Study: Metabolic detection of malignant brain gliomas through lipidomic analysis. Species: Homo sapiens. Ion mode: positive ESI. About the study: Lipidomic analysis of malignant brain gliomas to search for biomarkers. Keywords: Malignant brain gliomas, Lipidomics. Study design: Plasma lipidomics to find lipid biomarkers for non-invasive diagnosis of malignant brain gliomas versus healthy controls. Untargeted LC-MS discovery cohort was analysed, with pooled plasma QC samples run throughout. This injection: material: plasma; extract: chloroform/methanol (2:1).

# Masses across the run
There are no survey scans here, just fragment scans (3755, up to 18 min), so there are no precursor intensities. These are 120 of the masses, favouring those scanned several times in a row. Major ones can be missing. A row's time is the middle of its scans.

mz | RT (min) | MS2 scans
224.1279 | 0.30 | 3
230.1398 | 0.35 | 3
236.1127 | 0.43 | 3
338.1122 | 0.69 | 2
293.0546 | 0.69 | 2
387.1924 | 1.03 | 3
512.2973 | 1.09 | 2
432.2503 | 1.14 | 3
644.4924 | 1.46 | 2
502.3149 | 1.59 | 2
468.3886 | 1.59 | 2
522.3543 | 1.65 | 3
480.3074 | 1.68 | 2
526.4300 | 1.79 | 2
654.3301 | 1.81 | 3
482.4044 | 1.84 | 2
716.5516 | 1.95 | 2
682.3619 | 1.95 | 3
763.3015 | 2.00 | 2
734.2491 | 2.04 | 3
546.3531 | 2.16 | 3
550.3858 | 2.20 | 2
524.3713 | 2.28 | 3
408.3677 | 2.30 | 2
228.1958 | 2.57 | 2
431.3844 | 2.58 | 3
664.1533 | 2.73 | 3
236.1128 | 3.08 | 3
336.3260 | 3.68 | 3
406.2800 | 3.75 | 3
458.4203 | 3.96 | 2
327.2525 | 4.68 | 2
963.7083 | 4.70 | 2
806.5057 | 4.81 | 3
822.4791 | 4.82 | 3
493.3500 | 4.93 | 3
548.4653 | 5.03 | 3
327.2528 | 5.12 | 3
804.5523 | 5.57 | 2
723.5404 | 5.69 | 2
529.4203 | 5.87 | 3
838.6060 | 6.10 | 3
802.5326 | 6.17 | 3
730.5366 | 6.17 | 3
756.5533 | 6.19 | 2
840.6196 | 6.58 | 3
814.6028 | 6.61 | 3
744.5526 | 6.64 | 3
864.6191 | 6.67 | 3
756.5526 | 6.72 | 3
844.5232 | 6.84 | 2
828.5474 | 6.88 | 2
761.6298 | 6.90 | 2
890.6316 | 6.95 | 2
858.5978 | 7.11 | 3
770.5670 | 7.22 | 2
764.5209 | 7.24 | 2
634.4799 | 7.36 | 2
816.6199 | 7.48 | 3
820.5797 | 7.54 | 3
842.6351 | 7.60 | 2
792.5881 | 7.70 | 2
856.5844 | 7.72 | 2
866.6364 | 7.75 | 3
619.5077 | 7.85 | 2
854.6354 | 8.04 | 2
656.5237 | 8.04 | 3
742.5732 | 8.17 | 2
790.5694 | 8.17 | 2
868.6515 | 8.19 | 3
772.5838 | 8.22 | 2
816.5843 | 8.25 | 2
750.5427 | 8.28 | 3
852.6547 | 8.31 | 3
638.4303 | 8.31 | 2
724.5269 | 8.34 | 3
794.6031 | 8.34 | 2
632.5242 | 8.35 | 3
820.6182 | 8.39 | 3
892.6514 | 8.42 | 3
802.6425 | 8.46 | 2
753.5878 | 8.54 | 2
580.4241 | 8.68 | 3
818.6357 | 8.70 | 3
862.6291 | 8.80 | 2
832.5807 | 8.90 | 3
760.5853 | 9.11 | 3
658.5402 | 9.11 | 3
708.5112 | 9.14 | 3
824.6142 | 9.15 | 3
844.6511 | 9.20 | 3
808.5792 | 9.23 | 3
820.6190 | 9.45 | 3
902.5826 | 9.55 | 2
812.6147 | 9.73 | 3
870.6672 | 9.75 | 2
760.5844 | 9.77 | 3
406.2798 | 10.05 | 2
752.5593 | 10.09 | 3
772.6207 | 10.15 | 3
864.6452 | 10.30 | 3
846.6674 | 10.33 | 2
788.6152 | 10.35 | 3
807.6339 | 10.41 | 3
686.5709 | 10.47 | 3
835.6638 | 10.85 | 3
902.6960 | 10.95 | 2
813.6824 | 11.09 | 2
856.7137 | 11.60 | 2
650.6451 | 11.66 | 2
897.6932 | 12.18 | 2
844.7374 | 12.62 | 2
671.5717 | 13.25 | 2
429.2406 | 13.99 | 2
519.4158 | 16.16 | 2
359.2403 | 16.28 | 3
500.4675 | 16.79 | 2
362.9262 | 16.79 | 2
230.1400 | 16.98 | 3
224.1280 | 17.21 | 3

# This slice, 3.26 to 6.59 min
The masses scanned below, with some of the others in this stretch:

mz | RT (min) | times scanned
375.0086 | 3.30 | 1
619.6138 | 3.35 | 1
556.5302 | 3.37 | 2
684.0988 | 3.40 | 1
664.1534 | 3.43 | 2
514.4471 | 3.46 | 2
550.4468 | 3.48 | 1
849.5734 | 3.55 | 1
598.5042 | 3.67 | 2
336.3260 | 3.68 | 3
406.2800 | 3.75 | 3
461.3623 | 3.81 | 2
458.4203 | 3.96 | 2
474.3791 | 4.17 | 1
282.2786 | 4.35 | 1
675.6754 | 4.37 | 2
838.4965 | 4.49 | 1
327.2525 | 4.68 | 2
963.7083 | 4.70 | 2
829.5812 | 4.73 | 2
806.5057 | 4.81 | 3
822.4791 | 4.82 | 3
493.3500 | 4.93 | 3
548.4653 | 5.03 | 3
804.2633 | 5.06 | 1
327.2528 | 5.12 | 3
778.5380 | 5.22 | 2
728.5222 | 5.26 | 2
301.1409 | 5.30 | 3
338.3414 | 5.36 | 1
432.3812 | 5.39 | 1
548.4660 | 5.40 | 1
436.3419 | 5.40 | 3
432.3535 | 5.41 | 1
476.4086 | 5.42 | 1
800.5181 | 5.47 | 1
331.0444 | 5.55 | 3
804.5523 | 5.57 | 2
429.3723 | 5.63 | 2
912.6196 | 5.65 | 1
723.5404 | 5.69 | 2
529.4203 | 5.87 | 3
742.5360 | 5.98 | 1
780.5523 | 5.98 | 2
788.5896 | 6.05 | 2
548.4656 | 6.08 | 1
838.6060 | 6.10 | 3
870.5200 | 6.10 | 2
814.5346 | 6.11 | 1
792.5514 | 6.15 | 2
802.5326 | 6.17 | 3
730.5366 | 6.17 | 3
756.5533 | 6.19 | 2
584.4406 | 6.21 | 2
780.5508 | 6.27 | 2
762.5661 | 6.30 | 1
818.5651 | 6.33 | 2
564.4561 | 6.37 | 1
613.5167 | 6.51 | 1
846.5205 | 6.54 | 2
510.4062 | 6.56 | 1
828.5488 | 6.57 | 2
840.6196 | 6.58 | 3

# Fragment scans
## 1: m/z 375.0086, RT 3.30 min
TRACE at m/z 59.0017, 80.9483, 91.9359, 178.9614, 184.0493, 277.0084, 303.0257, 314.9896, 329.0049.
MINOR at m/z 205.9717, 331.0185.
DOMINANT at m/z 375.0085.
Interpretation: Neutral losses: CH2O2 to 329.0049, C2H4O2 to 314.9896.

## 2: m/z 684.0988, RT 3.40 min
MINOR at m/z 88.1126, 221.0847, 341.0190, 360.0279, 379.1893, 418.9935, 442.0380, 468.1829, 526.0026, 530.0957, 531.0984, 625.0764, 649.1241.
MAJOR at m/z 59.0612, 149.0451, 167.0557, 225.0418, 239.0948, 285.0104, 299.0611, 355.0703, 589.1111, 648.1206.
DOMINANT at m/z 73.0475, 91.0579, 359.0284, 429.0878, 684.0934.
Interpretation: Fragments with one fitting formula: 88.1126 C5H14N+, 59.0612 C2H7N2+.

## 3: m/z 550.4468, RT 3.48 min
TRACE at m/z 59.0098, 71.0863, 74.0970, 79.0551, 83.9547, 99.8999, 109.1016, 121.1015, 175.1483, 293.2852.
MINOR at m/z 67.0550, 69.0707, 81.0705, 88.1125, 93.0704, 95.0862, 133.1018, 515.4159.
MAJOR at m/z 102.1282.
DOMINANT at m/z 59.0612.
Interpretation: Fragments with one fitting formula: 102.1282 C6H16N+, 95.0862 C7H11+, 88.1125 C5H14N+, 69.0707 C5H9+, 59.0612 C2H7N2+.

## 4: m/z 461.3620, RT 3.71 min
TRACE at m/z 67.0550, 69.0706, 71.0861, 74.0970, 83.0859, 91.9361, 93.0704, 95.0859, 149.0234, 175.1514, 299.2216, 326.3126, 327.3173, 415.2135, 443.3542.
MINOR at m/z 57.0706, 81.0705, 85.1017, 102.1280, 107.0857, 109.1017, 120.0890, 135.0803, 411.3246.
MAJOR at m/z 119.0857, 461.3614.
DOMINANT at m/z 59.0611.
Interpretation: Ion formula probably C29H49O4+. The call may need more than this one scan.

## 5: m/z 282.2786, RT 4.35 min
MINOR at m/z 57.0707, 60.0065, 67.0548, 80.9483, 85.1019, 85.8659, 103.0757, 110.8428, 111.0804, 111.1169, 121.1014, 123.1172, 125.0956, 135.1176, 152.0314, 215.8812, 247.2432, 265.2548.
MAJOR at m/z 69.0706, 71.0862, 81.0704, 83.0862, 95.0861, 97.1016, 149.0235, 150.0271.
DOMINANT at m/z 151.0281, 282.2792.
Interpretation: Neutral losses: H2O + NH3 to 247.2432. Ion formula probably C18H36NO+.

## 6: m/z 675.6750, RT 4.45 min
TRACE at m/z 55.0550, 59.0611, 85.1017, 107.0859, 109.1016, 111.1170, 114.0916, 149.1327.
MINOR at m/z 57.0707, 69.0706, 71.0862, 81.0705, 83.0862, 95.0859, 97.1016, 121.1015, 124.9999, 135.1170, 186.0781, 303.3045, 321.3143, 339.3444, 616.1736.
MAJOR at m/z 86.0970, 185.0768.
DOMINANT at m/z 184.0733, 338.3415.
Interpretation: The ion at 338.3415 would be the monomer if this is a proton-bound dimer. Fragments with one fitting formula: 97.1016 C7H13+, 95.0859 C7H11+, 86.0970 C5H12N+, 83.0862 C6H11+, 69.0706 C5H9+.

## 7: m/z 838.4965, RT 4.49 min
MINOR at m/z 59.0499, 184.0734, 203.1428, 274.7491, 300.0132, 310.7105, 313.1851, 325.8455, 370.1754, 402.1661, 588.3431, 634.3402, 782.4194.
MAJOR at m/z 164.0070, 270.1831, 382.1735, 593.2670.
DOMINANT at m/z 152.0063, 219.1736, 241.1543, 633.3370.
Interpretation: Likely formula C48H69N3O8 ([M+Na]+, ion C48H69N3NaO8+). Another ion of the same compound would help confirm this.

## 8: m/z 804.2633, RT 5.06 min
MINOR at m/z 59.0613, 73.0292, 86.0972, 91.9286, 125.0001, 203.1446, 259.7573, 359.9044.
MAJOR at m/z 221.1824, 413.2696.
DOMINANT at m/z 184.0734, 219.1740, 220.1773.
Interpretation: Fragments with one fitting formula: 86.0972 C5H12N+, 73.0292 C3H5O2+, 59.0613 C2H7N2+.

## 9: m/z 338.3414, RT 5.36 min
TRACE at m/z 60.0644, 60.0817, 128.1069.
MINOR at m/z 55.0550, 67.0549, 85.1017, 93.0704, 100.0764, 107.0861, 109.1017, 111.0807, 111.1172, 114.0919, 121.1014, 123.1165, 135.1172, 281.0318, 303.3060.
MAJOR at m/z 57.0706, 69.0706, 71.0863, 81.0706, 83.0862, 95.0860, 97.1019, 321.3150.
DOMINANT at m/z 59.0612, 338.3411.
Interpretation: Neutral losses: NH3 to 321.3150, H2O + NH3 to 303.3060. Likely formula C22H43NO ([M+H]+, ion C22H44NO+).

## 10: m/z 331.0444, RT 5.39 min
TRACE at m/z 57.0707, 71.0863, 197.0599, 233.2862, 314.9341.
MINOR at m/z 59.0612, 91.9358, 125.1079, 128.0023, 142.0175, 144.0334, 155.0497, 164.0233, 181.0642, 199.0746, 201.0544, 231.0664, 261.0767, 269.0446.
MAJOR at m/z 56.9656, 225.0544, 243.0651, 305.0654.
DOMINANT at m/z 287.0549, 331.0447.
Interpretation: Neutral losses: CO2 to 287.0549. Fragments with one fitting formula: 125.1079 C7H13N2+, 71.0863 C5H11+, 59.0612 C2H7N2+, 57.0707 C4H9+.

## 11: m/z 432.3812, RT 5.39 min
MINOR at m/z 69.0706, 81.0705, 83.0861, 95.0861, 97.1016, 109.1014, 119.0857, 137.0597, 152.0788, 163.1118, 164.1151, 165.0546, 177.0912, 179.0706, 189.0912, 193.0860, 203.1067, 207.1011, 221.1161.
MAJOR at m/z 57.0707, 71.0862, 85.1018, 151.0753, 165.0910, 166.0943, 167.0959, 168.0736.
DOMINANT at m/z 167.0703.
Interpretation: Fragments with one fitting formula: 95.0861 C7H11+, 85.1018 C6H13+, 81.0705 C6H9+, 71.0862 C5H11+, 57.0707 C4H9+.

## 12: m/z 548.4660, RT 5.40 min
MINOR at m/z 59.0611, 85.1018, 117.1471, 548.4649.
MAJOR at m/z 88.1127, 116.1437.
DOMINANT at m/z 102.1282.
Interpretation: Ion formula probably C32H63NNaO4+. Another ion of the same compound would help confirm this.

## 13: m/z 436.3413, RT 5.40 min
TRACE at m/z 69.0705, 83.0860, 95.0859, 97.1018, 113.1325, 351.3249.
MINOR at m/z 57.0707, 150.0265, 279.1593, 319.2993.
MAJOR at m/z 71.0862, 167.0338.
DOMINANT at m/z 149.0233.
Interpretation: Likely formula C26H42O4 ([M+NH4]+, ion C26H46NO4+).
Candidates for C26H42O4 [M+NH4]+, with the chance of each: 0.11 Dinonyl phthalate, CCCCCCCCCOC(=O)c1ccccc1C(=O)OCCCCCCCCC; 0.05 Octyl decyl phthalate, CCCCCCCCCCOC(=O)c1ccccc1C(=O)OCCCCCCCC; 0.04 1-O-heptyl 2-O-undecyl benzene-1,2-dicarboxylate, CCCCCCCCCCCOC(=O)c1ccccc1C(=O)OCCCCCCC; 0.03 bis(2-ethylheptyl) benzene-1,2-dicarboxylate, CCCCCC(CC)COC(=O)c1ccccc1C(=O)OCC(CC)CCCCC; 0.77 other

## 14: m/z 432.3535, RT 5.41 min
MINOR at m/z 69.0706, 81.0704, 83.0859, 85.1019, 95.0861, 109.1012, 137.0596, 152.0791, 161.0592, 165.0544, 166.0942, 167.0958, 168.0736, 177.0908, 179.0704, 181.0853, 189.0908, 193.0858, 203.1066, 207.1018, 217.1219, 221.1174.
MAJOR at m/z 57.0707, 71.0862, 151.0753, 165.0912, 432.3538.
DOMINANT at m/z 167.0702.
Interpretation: Fragments with one fitting formula: 95.0861 C7H11+, 85.1019 C6H13+, 81.0704 C6H9+, 71.0862 C5H11+, 57.0707 C4H9+.

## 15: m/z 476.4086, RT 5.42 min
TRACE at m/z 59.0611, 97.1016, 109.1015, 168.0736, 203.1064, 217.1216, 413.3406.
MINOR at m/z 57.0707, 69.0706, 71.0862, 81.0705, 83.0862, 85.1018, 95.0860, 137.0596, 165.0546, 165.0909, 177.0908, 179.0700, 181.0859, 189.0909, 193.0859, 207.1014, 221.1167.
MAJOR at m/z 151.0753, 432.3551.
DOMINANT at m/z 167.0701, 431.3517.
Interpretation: Neutral losses: C2H7N to 431.3517. Ion formula probably C30H54NO3+. The call may need more than this one scan.

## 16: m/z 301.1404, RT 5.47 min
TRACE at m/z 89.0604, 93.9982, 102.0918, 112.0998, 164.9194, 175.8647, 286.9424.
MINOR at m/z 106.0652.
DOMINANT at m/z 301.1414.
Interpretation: Ion formula probably C16H22NaO4+. May be an in-source fragment.

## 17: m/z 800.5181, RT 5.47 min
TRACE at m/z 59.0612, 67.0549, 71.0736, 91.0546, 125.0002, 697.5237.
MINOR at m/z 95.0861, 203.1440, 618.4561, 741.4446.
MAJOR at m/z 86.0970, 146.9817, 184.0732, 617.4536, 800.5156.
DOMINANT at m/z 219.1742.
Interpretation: Neutral losses: C3H9N to 741.4446. Likely formula C44H76NO8P ([M+Na]+, ion C44H76NNaO8P+).

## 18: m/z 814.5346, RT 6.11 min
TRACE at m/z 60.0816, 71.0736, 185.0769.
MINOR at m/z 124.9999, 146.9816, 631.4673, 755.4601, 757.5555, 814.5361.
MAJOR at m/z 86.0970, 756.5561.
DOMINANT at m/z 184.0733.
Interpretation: Ion formula probably C45H78NNaO8P+.

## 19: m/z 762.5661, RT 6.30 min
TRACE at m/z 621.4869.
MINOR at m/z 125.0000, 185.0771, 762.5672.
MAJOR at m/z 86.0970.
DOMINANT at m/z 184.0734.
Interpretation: Tentatively the lipid PC 33:1;O (C41H81NO9P, [M]+).

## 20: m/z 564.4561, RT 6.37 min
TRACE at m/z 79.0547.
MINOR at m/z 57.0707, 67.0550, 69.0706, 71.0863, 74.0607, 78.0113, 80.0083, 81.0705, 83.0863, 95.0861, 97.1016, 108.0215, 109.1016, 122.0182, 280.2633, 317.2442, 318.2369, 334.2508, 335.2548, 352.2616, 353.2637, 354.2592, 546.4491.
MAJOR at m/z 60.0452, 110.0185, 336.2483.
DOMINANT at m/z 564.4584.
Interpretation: Neutral losses: H2O to 546.4491. Fragments with one fitting formula: 95.0861 C7H11+, 81.0705 C6H9+, 74.0607 C3H8NO+, 71.0863 C5H11+, 60.0452 C2H6NO+.

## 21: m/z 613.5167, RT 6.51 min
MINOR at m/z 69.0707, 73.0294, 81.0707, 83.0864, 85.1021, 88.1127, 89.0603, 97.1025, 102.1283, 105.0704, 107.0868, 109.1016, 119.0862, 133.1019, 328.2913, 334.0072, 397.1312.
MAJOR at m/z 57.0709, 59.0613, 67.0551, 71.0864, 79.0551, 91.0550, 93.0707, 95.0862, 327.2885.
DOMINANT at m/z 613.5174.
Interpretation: Ion formula probably C40H69O4+.

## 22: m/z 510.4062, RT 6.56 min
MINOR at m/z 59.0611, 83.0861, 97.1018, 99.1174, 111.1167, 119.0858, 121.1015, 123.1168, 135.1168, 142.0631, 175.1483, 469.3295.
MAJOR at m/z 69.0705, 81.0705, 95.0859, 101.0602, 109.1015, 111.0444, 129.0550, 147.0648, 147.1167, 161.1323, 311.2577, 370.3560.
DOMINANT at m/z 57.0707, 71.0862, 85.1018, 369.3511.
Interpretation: Fragments with one fitting formula: 161.1323 C12H17+, 95.0859 C7H11+, 85.1018 C6H13+, 71.0862 C5H11+, 57.0707 C4H9+. Tentative formulas, best first: C30H57NO3P+, score 0.09.

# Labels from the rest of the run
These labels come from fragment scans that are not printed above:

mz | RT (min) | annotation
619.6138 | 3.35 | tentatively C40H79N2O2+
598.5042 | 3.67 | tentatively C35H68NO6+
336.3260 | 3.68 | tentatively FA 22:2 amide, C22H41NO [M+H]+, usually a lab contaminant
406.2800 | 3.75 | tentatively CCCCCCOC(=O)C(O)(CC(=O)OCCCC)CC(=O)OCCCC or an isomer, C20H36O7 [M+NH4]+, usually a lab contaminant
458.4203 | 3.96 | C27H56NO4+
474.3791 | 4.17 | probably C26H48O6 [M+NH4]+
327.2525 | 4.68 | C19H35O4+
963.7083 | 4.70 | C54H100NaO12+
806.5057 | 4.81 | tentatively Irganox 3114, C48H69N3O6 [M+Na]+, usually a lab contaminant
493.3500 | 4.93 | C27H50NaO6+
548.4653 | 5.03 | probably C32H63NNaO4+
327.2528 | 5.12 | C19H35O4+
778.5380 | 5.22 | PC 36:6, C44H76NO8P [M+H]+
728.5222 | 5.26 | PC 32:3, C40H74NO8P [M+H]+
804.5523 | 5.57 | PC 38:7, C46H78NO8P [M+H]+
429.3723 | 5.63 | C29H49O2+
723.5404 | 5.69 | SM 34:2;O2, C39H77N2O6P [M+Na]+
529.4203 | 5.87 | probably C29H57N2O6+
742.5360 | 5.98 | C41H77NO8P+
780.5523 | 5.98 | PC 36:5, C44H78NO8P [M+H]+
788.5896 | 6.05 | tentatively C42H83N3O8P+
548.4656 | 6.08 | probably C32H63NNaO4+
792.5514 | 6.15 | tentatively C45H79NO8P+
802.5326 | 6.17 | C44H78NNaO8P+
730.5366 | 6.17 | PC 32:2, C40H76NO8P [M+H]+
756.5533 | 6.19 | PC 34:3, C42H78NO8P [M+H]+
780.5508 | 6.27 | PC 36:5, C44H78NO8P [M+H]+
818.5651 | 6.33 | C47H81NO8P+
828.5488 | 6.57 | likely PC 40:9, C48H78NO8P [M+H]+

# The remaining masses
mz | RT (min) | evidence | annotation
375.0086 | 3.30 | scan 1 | unknown
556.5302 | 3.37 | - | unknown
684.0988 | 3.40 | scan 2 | unknown
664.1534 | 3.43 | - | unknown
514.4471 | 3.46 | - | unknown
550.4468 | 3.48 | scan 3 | unknown
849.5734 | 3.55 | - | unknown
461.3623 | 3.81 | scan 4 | tentatively C29H49O4+
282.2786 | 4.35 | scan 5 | tentatively C18H36NO+
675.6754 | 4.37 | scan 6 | unknown
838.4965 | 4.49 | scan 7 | probably C48H69N3O8 [M+Na]+
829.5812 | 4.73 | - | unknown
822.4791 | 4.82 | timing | probably [M+K]+ of the molecule that gives 806.5057 (tentatively Irganox 3114), usually a lab contaminant
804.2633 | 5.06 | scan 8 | unknown
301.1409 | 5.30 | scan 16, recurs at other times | tentatively C16H22NaO4+ (perhaps background, or a peak's tail)
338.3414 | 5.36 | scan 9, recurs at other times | probably C22H43NO [M+H]+ (perhaps background, or a peak's tail)
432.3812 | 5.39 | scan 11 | unknown
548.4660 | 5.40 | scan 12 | tentatively C32H63NNaO4+
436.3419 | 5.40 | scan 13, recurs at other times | probably C26H42O4 [M+NH4]+ (perhaps background, or a peak's tail)
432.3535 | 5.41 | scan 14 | unknown
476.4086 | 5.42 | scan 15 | tentatively C30H54NO3+
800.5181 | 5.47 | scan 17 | probably C44H76NO8P [M+Na]+
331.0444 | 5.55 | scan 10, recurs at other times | unknown (perhaps background, or a peak's tail)
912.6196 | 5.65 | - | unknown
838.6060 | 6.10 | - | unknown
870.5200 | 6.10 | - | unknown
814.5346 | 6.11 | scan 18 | tentatively C45H78NNaO8P+
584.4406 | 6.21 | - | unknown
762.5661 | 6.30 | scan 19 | tentatively PC 33:1;O, C41H81NO9P [M]+
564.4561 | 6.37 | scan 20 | unknown
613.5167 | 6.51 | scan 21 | tentatively C40H69O4+
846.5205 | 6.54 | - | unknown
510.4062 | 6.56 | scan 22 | unknown
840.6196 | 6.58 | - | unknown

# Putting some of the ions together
- At 4.81 min, 2 masses probably come from one molecule, tentatively Irganox 3114 (C48H69N3O6), usually a lab contaminant: 806.5057 [M+Na]+ and 822.4791 [M+K]+.